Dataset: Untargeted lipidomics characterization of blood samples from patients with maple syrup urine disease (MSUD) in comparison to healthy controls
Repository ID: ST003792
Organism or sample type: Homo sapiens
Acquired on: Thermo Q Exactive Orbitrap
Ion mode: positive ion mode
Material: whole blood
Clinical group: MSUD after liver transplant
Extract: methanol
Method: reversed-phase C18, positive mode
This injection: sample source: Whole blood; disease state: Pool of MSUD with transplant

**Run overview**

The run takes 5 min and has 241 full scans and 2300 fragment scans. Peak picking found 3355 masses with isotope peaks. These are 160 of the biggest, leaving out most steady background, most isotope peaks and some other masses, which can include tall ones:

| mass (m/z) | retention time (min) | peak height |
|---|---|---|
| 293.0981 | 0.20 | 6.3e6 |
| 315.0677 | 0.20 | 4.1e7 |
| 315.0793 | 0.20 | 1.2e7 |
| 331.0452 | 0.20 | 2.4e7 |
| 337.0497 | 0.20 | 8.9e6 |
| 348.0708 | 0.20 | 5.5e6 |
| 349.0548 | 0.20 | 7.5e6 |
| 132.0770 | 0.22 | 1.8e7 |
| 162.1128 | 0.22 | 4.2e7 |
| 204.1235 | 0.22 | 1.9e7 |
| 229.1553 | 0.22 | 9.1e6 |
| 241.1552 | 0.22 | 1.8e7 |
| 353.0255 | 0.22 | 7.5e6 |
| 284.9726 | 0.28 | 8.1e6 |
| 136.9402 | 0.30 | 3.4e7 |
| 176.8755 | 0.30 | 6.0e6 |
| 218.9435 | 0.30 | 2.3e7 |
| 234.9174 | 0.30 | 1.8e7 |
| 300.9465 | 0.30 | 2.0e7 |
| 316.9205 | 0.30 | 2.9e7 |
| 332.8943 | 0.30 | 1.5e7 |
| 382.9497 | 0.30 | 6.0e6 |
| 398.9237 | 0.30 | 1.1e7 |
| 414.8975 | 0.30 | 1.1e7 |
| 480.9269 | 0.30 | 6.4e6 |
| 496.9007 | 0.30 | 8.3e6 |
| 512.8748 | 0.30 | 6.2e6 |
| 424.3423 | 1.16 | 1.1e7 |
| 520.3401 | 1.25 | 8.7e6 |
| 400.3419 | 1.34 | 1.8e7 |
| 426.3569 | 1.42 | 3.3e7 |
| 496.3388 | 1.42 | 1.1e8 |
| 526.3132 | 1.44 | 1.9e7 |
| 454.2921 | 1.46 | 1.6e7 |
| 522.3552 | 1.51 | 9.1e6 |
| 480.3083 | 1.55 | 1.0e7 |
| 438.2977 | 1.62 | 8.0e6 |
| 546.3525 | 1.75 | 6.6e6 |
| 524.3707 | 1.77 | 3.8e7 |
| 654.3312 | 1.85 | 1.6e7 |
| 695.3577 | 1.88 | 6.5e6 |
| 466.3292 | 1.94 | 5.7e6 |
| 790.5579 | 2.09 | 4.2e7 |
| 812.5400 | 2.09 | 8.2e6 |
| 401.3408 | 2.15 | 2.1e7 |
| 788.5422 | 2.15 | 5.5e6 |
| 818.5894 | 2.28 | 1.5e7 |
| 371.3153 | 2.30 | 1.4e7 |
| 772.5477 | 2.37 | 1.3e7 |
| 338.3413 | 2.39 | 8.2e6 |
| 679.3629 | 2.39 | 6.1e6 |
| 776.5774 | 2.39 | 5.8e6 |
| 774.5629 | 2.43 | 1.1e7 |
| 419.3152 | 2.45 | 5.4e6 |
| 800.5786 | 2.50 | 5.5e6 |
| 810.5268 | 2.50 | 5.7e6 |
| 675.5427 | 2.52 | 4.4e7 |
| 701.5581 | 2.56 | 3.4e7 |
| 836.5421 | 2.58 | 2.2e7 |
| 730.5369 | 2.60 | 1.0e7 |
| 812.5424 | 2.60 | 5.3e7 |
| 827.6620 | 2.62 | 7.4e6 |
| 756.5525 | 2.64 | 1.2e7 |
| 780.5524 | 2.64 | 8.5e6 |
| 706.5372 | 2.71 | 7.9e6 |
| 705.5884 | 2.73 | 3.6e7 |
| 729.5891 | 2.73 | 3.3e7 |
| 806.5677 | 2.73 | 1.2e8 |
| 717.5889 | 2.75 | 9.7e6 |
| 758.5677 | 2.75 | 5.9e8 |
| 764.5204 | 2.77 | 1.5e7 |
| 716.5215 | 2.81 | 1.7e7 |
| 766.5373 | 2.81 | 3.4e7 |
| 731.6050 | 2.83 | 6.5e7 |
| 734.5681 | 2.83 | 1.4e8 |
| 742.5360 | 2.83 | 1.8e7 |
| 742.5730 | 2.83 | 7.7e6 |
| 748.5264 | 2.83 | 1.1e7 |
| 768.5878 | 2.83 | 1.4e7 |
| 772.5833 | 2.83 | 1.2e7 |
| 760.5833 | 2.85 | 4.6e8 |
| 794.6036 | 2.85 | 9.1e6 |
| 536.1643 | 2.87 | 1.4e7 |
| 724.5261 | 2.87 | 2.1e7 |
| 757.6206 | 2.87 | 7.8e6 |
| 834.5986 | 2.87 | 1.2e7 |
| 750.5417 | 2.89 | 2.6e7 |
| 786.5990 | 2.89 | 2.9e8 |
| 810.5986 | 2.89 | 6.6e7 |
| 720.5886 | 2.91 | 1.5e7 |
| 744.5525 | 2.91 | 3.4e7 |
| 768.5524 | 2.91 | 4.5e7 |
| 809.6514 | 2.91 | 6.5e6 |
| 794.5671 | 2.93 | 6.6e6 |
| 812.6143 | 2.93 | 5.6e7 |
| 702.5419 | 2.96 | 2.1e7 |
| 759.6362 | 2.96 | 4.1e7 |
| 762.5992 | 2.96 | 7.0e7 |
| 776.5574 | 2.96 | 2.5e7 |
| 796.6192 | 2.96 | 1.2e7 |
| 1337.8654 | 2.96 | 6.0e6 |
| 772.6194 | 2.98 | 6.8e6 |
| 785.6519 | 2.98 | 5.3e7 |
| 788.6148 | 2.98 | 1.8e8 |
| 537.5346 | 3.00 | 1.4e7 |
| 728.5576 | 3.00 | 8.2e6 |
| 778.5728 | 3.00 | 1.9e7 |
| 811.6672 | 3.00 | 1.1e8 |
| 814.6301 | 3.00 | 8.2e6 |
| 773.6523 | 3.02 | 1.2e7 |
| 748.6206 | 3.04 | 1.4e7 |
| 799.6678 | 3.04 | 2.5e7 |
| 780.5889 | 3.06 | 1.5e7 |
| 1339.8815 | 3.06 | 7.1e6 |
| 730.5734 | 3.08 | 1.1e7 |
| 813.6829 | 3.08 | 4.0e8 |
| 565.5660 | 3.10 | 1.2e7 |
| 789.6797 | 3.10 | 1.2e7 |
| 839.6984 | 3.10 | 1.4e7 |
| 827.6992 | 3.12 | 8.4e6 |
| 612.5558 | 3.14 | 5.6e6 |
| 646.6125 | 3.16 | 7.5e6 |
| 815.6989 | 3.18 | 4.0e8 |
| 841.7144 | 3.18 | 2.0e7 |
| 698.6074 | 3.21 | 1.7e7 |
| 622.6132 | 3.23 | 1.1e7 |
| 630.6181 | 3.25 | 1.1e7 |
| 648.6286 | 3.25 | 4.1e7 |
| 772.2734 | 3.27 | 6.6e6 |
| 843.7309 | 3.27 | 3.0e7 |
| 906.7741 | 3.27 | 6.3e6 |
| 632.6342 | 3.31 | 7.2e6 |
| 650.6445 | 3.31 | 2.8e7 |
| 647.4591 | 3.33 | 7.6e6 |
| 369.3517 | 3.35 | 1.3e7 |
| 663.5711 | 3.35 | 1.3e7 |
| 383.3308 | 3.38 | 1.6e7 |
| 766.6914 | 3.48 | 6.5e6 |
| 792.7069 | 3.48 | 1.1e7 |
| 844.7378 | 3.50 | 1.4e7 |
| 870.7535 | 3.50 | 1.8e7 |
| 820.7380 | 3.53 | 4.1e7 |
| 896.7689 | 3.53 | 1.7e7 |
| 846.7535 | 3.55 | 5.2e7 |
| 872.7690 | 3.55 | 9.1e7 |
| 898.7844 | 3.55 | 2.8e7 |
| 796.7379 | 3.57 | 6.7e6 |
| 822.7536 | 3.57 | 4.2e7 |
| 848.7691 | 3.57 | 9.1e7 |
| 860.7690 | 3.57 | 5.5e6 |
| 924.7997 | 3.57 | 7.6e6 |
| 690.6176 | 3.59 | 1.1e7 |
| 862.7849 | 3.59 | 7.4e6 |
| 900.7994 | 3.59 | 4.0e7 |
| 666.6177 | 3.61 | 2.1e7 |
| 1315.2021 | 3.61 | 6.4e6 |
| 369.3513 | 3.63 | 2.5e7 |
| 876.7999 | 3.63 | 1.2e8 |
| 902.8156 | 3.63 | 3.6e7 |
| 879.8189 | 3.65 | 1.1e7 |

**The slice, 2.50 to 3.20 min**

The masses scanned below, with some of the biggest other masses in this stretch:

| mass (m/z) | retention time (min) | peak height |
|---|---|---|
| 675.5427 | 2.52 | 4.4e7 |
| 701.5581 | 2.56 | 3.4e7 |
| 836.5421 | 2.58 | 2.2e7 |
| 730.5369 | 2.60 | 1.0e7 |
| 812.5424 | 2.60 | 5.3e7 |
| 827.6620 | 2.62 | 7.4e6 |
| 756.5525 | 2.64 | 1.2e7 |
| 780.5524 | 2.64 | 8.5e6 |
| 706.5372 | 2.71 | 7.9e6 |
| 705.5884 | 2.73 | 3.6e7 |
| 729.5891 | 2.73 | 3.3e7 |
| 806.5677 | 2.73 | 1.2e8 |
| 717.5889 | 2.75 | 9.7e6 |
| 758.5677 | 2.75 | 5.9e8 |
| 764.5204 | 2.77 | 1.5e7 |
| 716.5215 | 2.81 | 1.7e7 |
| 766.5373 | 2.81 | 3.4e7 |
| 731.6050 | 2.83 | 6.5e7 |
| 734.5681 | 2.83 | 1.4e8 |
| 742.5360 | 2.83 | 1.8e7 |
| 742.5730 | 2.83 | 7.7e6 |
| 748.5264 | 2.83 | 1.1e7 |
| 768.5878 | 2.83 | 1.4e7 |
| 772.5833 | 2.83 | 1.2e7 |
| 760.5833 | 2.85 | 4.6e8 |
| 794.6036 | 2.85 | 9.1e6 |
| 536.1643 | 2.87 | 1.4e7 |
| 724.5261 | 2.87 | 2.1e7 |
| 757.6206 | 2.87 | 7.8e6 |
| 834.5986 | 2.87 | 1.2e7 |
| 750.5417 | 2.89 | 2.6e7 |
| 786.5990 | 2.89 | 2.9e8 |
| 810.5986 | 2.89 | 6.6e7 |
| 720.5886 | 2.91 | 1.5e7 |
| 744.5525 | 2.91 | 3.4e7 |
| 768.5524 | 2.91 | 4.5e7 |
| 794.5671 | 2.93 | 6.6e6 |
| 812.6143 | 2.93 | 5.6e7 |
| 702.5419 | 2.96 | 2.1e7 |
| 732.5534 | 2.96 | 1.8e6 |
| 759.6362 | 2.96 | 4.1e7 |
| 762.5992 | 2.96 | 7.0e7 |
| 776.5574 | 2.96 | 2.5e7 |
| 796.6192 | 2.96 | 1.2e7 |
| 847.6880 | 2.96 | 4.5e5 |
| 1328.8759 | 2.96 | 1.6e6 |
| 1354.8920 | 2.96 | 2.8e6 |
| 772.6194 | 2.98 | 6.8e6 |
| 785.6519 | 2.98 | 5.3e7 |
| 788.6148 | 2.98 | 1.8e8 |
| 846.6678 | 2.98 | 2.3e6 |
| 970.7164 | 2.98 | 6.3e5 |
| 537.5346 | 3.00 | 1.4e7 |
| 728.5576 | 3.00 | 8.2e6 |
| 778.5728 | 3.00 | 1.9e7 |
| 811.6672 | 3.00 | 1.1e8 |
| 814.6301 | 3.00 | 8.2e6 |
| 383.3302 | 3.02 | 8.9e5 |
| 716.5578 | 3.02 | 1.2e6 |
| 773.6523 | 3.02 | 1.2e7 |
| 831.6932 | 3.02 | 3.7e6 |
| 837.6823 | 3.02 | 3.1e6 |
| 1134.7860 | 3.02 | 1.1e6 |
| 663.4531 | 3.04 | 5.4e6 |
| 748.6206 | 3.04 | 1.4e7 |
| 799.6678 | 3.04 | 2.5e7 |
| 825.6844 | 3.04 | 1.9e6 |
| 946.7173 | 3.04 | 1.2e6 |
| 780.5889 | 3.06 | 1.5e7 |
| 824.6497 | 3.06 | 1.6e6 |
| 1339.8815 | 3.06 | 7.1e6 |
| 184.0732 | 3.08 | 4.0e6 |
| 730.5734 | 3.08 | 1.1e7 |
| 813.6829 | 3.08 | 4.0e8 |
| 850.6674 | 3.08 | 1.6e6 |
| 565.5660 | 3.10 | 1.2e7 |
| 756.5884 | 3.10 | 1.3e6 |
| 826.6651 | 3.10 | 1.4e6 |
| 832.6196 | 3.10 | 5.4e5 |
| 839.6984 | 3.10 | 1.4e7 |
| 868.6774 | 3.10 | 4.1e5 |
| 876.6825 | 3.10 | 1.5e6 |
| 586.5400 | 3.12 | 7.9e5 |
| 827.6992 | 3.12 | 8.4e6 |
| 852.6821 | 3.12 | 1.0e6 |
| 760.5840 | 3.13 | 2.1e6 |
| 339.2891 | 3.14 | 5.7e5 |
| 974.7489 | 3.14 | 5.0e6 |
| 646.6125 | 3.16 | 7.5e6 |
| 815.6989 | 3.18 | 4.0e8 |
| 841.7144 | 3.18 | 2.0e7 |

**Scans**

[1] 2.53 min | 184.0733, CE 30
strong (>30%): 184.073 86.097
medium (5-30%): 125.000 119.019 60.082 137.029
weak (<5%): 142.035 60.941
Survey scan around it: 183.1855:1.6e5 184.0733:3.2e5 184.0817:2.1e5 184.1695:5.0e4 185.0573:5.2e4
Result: Composition C5H15NO4P+; not identified further. May be an in-source fragment.
Peaks:
60.082 C3H10N+
86.097 C5H12N+ (loss of H3PO4)
125.000 C2H6O4P+ (loss of C3H9N)
184.073 C5H15NO4P+ precursor

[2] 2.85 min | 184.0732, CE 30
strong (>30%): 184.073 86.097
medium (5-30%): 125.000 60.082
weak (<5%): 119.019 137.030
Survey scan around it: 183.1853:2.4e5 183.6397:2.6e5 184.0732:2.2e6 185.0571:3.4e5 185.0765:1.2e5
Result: Composition C5H15NO4P+; not identified further. May be an in-source fragment.
Peaks:
60.082 C3H10N+
86.097 C5H12N+ (loss of H3PO4)
125.000 C2H6O4P+ (loss of C3H9N)
184.073 C5H15NO4P+ precursor

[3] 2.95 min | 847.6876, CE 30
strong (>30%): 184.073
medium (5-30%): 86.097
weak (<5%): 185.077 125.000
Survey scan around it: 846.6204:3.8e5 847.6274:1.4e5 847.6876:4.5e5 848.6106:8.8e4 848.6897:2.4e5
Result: Tentative composition C47H96N2O8P+. This ion alone may not settle the call.
Peaks:
86.097 C5H12N+
125.000 C2H6O4P+
184.073 C5H15NO4P+

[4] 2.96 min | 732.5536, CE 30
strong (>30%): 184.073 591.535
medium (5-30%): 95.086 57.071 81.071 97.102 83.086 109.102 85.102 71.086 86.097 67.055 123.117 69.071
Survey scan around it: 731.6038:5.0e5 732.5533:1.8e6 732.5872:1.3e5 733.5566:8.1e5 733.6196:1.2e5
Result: Composition C40H79NO8P+; not identified further. Likely class: Glycerophospholipids.
Peaks:
57.071 C4H9+
67.055 C5H7+
69.071 C5H9+
71.086 C5H11+
81.071 C6H9+
83.086 C6H11+
85.102 C6H13+
86.097 C5H12N+
95.086 C7H11+
97.102 C7H13+
109.102 C8H13+
123.117 C9H15+
184.073 C5H15NO4P+

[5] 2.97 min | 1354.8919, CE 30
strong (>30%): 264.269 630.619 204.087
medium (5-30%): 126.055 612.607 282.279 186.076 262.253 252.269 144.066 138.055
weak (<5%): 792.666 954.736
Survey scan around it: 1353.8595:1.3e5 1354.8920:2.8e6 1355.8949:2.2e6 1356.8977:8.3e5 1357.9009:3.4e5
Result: Tentatively GA1 d18:1/24:1, CCCCCCCCC=CCCCCCCCCCCCCCC(=O)NC(COC1OC(CO)C(OC2OC(CO)C(OC3OC(CO)C(O)C(OC4OC(CO)C(O)C(O)C4O)C3NC(C)=O)C(O)C2O)C(O)C1O)C(O)C=CCCCCCCCCCCCCC or a related isomer (C68H124N2O23, [M+NH4]+). Likely class: Sphingolipids.
Peaks:
126.055 C6H8NO2+
138.055 C7H8NO2+
144.066 C6H10NO3+
186.076 C8H12NO4+
204.087 C8H14NO5+
252.269 C17H34N+
262.253 C18H32N+
264.269 C18H34N+
282.279 C18H36NO+

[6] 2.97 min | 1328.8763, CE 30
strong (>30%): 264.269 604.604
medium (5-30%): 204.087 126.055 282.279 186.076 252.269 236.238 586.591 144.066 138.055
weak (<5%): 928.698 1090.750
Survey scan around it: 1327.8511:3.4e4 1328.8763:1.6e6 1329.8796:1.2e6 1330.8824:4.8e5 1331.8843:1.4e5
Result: Tentatively CCCCCCCCCCCCCC=CC(O)C(COC1OC(CO)C(OC2OC(CO)C(O)C(OC3OC(CO)C(O)C(OC4OC(CO)C(O)C(O)C4O)C3NC(C)=O)C2O)C(O)C1O)NC(=O)CCCCCCCCCCCCCCCCCCCCC or a related isomer (C66H122N2O23, [M+NH4]+).
Peaks:
126.055 C6H8NO2+
138.055 C7H8NO2+
144.066 C6H10NO3+
186.076 C8H12NO4+
204.087 C8H14NO5+
236.238 C16H30N+
252.269 C17H34N+
264.269 C18H34N+
928.698 C48H98NO15+
1090.750 C54H108NO20+

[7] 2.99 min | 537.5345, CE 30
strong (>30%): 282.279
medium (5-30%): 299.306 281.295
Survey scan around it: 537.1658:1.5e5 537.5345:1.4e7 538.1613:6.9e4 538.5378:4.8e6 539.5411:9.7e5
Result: [M+H]+ of C34H68N2O2; probably N-[2-(hexadecanoylamino)ethyl]hexadecanamide, CCCCCCCCCCCCCCCC(=O)NCCNC(=O)CCCCCCCCCCCCCCC or a near isomer. Likely class: Fatty Acyls.
Peaks:
281.295 C18H37N2+
282.279 C18H36NO+
299.306 C18H39N2O+

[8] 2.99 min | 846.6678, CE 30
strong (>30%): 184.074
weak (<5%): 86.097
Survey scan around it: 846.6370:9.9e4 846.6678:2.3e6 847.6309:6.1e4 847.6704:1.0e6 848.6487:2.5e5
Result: Tentative composition C49H94NNaO6P+. This ion alone may not settle the call.
Peaks:
86.097 C5H12N+

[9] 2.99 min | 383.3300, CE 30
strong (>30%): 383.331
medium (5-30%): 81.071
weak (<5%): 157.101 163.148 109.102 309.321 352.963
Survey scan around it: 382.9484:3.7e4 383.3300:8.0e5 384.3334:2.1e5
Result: Composition C27H43O+; not identified further. Likely class: Steroids and steroid derivatives.
Peaks:
81.071 C6H9+
109.102 C8H13+
157.101 C12H13+
163.148 C12H19+
383.331 C27H43O+ precursor

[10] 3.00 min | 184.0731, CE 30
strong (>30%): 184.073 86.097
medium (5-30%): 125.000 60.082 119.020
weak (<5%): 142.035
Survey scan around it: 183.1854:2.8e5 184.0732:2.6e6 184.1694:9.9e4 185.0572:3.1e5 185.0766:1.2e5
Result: Composition C5H15NO4P+; not identified further. May be an in-source fragment.
Peaks:
60.082 C3H10N+
86.097 C5H12N+ (loss of H3PO4)
125.000 C2H6O4P+ (loss of C3H9N)
184.073 C5H15NO4P+ precursor

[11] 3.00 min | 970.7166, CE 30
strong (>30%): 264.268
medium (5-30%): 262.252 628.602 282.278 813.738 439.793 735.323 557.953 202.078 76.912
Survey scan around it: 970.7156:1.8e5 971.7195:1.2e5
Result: Composition C54H100NO13+; not identified further. This scan alone may not settle the call.

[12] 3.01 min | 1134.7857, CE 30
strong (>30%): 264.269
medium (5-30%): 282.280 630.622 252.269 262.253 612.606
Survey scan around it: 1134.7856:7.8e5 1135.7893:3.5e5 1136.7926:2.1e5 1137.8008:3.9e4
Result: Likely formula C60H111NO18 ([M+H]+, ion C60H112NO18+). Likely class: Sphingolipids.
Peaks:
264.269 C18H34N+
282.280 C18H36NO+
630.622 C42H80NO2+

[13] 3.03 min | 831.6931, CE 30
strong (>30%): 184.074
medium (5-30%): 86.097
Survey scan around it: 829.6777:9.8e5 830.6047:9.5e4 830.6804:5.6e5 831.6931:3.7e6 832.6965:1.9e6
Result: Composition C47H96N2O7P+; not identified further. This ion alone may not settle the call.
Peaks:
86.097 C5H12N+
184.074 C5H15NO4P+

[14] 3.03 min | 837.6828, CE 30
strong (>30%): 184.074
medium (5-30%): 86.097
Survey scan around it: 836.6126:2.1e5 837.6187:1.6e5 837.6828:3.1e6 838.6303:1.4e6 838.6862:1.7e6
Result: Likely formula C49H93N2O6P ([M+H]+, ion C49H94N2O6P+).
Peaks:
86.097 C5H12N+
184.074 C5H15NO4P+

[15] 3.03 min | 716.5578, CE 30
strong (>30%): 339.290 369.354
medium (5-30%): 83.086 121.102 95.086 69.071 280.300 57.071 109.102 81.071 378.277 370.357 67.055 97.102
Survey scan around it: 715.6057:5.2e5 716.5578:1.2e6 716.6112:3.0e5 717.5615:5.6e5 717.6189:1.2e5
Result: Composition C40H79NO7P+; not identified further. Likely class: Glycerophospholipids.
Peaks:
57.071 C4H9+
67.055 C5H7+
69.071 C5H9+
81.071 C6H9+
83.086 C6H11+
95.086 C7H11+
97.102 C7H13+
109.102 C8H13+
121.102 C9H13+
339.290 C21H39O3+
369.354 C27H45+
378.277 C19H41NO4P+

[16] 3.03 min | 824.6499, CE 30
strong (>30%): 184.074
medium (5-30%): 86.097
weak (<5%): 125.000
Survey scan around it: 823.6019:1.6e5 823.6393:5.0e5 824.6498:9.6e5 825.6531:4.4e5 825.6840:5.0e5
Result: Lipid: PC O-40:4 (C48H90NO7P, [M+H]+).
Peaks:
86.097 C5H12N+
125.000 C2H6O4P+
184.074 C5H15NO4P+

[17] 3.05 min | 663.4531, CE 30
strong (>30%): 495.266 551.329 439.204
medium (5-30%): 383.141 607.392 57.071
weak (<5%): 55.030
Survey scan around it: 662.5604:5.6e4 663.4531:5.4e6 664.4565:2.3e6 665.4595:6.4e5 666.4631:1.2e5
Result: C42H63O4P, seen as [M+H]+. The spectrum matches Tris(2,4-di-tert-butylphenyl)phosphate, CC(C)(C)c1ccc(OP(=O)(Oc2ccc(C(C)(C)C)cc2C(C)(C)C)Oc2ccc(C(C)(C)C)cc2C(C)(C)C)c(C(C)(C)C)c1 (MSI level 2). Class: Organic acids and derivatives > Organic phosphoric acids and derivatives.
Peaks:
383.141 C22H24O4P+
439.204 C26H32O4P+
495.266 C30H40O4P+
551.329 C34H48O4P+
607.392 C38H56O4P+ (loss of C4H8)

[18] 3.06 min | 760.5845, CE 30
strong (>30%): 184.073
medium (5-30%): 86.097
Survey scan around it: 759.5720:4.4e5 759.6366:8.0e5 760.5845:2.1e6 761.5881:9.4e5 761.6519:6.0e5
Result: phosphatidylcholine; PC 34:1; C42H82NO8P; [M+H]+.
Peaks:
86.097 C5H12N+
184.073 C5H15NO4P+

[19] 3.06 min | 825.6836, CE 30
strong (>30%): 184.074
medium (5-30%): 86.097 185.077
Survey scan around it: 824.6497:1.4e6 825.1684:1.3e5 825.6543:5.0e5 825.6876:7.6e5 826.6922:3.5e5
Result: Composition C48H94N2O6P+; not identified further.
Peaks:
86.097 C5H12N+
184.074 C5H15NO4P+

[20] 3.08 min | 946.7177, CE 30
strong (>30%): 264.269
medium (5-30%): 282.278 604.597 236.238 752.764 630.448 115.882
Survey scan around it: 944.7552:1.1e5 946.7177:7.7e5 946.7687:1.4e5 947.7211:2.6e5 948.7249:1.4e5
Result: Likely formula C52H99NO13 ([M+H]+, ion C52H100NO13+). Likely class: Sphingolipids.
Peaks:
236.238 C16H30N+
264.269 C18H34N+
630.448 C30H64NO12+

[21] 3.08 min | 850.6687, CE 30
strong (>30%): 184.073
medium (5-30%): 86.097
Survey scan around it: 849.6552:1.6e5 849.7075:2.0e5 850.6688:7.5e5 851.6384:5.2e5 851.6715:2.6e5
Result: Probably PC O-42:5, C50H92NO7P, as [M+H]+.
Peaks:
86.097 C5H12N+
184.073 C5H15NO4P+

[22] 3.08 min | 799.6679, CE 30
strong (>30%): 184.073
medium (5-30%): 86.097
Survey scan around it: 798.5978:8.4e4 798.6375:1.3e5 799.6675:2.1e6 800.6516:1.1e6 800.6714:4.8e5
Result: [M+H]+ of SM 41:2;O2, C46H91N2O6P.
Peaks:
86.097 C5H12N+
184.073 C5H15NO4P+

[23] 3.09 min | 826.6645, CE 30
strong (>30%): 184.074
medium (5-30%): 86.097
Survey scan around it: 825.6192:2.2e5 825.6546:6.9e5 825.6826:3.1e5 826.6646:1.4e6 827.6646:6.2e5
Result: ether phosphatidylcholine; PC O-40:3; C48H92NO7P; [M+H]+.
Peaks:
86.097 C5H12N+
184.074 C5H15NO4P+

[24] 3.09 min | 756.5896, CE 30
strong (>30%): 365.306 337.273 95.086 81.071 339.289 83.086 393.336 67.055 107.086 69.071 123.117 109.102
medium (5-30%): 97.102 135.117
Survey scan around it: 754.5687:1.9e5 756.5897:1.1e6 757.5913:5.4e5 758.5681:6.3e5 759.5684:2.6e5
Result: Composition C43H83NO7P+; not identified further. Likely class: Glycerophospholipids.
Peaks:
67.055 C5H7+
69.071 C5H9+
81.071 C6H9+
83.086 C6H11+
95.086 C7H11+
97.102 C7H13+
107.086 C8H11+
109.102 C8H13+
123.117 C9H15+
135.117 C10H15+
365.306 C23H41O3+

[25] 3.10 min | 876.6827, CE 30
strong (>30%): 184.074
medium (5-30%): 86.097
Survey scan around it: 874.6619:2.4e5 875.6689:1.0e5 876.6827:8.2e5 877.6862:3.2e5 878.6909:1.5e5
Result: Level 3: PC O-44:6 | C52H94NO7P | [M+H]+.
Peaks:
86.097 C5H12N+
184.074 C5H15NO4P+

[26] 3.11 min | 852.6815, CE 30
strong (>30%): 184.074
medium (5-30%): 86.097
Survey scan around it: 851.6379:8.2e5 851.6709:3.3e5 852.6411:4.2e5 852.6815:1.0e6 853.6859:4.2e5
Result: Level 3: PC O-42:4 | C50H94NO7P | [M+H]+. Sum composition; the individual chains are not resolved.
Peaks:
86.097 C5H12N+
184.074 C5H15NO4P+

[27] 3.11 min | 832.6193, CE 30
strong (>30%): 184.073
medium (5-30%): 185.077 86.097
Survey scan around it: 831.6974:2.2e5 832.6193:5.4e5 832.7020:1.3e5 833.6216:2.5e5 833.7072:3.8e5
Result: Level 4: C49H87NO7P+.
Peaks:
86.097 C5H12N+
184.073 C5H15NO4P+

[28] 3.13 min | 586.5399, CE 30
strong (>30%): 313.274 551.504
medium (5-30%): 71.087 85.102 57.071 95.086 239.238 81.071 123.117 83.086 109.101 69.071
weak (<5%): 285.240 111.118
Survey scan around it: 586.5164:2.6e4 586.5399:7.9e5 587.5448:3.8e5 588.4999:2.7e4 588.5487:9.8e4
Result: [M+NH4]+ of DG 16:0_16:0, C35H68O5 (rule-based lipid annotation).
Peaks:
57.071 C4H9+
69.071 C5H9+
71.087 C5H11+
81.071 C6H9+
83.086 C6H11+
85.102 C6H13+
95.086 C7H11+
109.101 C8H13+
111.118 C8H15+
123.117 C9H15+
239.238 C16H31O+
313.274 C19H37O3+
551.504 C35H67O4+ (loss of H2O + NH3)

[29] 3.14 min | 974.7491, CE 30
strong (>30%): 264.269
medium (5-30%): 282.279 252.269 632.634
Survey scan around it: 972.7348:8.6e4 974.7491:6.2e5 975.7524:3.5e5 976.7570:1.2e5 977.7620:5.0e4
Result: Ion C54H104NO13+; neutral C54H103NO13, RDBE 4; structure open.
Peaks:
252.269 C17H34N+
282.279 C18H36NO+

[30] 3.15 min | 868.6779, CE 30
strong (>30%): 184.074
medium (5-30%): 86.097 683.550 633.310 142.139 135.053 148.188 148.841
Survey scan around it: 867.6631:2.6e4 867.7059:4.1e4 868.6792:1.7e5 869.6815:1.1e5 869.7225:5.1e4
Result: Fragments are those of a phosphatidylcholine. Mass fits PC 42:3, C50H94NO8P, as [M+H]+.
Peaks:
86.097 C5H12N+
184.074 C5H15NO4P+

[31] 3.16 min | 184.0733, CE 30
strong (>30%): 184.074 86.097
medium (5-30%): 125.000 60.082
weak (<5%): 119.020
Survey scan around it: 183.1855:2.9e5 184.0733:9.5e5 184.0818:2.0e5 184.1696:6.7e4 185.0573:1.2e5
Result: Composition C5H15NO4P+; not identified further. May be an in-source fragment.
Peaks:
60.082 C3H10N+
86.097 C5H12N+ (loss of H3PO4)
125.000 C2H6O4P+ (loss of C3H9N)
184.074 C5H15NO4P+ precursor

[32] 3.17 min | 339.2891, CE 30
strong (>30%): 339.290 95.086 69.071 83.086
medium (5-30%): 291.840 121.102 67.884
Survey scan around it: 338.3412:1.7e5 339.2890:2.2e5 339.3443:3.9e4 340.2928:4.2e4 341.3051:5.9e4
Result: Composition C21H39O3+; not identified further. May be an in-source fragment.
Peaks:
69.071 C5H9+
83.086 C6H11+
95.086 C7H11+
121.102 C9H13+
339.290 C21H39O3+ precursor

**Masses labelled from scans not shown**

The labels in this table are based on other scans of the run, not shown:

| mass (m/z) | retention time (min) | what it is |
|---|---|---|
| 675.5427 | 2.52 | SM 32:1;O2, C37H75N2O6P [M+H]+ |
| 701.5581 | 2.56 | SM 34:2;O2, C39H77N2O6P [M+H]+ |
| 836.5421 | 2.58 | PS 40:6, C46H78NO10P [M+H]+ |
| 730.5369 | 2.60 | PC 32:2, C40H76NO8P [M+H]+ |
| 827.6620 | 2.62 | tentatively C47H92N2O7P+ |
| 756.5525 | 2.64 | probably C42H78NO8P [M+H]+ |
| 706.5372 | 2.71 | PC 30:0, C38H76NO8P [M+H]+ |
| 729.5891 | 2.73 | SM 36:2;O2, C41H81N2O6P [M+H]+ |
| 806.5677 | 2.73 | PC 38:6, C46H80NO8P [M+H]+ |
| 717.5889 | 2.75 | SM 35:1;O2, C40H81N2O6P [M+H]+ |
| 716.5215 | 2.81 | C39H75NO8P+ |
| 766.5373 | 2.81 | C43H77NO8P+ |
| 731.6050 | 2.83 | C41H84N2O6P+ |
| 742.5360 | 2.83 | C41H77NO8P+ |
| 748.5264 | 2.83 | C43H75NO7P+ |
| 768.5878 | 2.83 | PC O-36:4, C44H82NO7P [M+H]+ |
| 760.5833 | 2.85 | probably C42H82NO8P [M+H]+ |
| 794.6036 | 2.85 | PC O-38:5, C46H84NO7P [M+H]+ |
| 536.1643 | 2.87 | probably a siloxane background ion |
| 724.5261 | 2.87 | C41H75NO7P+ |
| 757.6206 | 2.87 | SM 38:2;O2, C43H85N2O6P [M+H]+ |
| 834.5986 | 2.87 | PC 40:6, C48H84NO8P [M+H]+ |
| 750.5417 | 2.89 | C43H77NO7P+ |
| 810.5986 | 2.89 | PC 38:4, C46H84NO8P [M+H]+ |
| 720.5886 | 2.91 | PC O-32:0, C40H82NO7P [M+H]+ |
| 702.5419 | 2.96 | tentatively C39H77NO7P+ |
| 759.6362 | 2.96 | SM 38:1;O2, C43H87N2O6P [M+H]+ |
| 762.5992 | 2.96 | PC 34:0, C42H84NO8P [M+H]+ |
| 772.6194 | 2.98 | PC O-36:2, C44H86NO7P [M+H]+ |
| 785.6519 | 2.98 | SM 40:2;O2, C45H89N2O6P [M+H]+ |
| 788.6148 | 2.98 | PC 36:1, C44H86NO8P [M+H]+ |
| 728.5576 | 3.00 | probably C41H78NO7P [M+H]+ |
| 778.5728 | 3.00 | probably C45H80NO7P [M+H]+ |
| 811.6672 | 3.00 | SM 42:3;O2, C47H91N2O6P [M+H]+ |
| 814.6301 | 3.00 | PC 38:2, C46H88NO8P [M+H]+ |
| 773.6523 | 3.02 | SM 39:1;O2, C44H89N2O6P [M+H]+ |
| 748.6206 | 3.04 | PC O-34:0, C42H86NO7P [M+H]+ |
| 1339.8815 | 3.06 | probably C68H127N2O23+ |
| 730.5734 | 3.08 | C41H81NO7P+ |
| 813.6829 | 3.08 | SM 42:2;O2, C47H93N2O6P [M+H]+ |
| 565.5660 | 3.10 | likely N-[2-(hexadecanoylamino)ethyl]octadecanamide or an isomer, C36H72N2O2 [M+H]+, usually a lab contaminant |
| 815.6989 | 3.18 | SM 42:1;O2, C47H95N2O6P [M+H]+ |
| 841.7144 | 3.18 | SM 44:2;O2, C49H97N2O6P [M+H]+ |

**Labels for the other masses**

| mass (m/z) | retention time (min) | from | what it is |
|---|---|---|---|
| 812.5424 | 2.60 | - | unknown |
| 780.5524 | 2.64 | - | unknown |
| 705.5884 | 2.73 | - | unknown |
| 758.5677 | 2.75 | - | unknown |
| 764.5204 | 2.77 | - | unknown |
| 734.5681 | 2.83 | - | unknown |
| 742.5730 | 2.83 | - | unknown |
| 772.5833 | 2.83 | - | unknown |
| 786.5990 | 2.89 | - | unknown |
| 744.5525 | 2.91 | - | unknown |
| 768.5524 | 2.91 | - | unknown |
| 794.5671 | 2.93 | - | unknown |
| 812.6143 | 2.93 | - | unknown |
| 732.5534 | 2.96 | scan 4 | C40H79NO8P+ |
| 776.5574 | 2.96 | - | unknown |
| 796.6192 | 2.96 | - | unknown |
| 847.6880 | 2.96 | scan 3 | tentatively C47H96N2O8P+ |
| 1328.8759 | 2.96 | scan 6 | tentatively CCCCCCCCCCCCCC=CC(O)C(COC1OC(CO)C(OC2OC(CO)C(O)C(OC3OC(CO)C(O)C(OC4OC(CO)C(O)C(O)C4O)C3NC(C)=O)C2O)C(O)C1O)NC(=O)CCCCCCCCCCCCCCCCCCCCC or an isomer, C66H122N2O23 [M+NH4]+ |
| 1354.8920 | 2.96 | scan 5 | tentatively GA1 d18:1/24:1 or an isomer, C68H124N2O23 [M+NH4]+ |
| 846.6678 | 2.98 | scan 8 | tentatively C49H94NNaO6P+ |
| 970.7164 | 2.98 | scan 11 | probably C54H100NO13+ |
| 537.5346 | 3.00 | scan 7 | likely N-[2-(hexadecanoylamino)ethyl]hexadecanamide or an isomer, C34H68N2O2 [M+H]+, usually a lab contaminant |
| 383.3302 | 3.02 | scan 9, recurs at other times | C27H43O+ (perhaps background, or a peak's tail) |
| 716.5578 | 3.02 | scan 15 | C40H79NO7P+ |
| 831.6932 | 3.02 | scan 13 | probably C47H96N2O7P+ |
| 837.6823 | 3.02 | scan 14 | probably C49H93N2O6P [M+H]+ |
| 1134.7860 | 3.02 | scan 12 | probably C60H111NO18 [M+H]+ |
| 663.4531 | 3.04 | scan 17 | putatively Tris(2,4-di-tert-butylphenyl)phosphate, C42H63O4P [M+H]+, usually a lab contaminant |
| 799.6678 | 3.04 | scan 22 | SM 41:2;O2, C46H91N2O6P [M+H]+ |
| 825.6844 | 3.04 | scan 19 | C48H94N2O6P+ |
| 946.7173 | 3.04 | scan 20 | probably C52H99NO13 [M+H]+ |
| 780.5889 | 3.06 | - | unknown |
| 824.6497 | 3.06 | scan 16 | PC O-40:4, C48H90NO7P [M+H]+ |
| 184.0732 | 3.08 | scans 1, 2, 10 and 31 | C5H15NO4P+ |
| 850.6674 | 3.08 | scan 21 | likely PC O-42:5, C50H92NO7P [M+H]+ |
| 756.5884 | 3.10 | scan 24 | C43H83NO7P+ |
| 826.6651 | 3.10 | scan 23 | PC O-40:3, C48H92NO7P [M+H]+ |
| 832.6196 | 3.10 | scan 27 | C49H87NO7P+ |
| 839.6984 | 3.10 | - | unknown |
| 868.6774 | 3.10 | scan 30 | PC 42:3, C50H94NO8P [M+H]+ |
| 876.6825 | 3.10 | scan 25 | PC O-44:6, C52H94NO7P [M+H]+ |
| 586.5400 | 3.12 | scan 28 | DG 16:0_16:0, C35H68O5 [M+NH4]+ |
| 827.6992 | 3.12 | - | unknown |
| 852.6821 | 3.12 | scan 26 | PC O-42:4, C50H94NO7P [M+H]+ |
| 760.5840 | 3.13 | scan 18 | PC 34:1, C42H82NO8P [M+H]+ |
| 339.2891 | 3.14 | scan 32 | C21H39O3+ |
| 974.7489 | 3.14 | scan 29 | C54H104NO13+ |
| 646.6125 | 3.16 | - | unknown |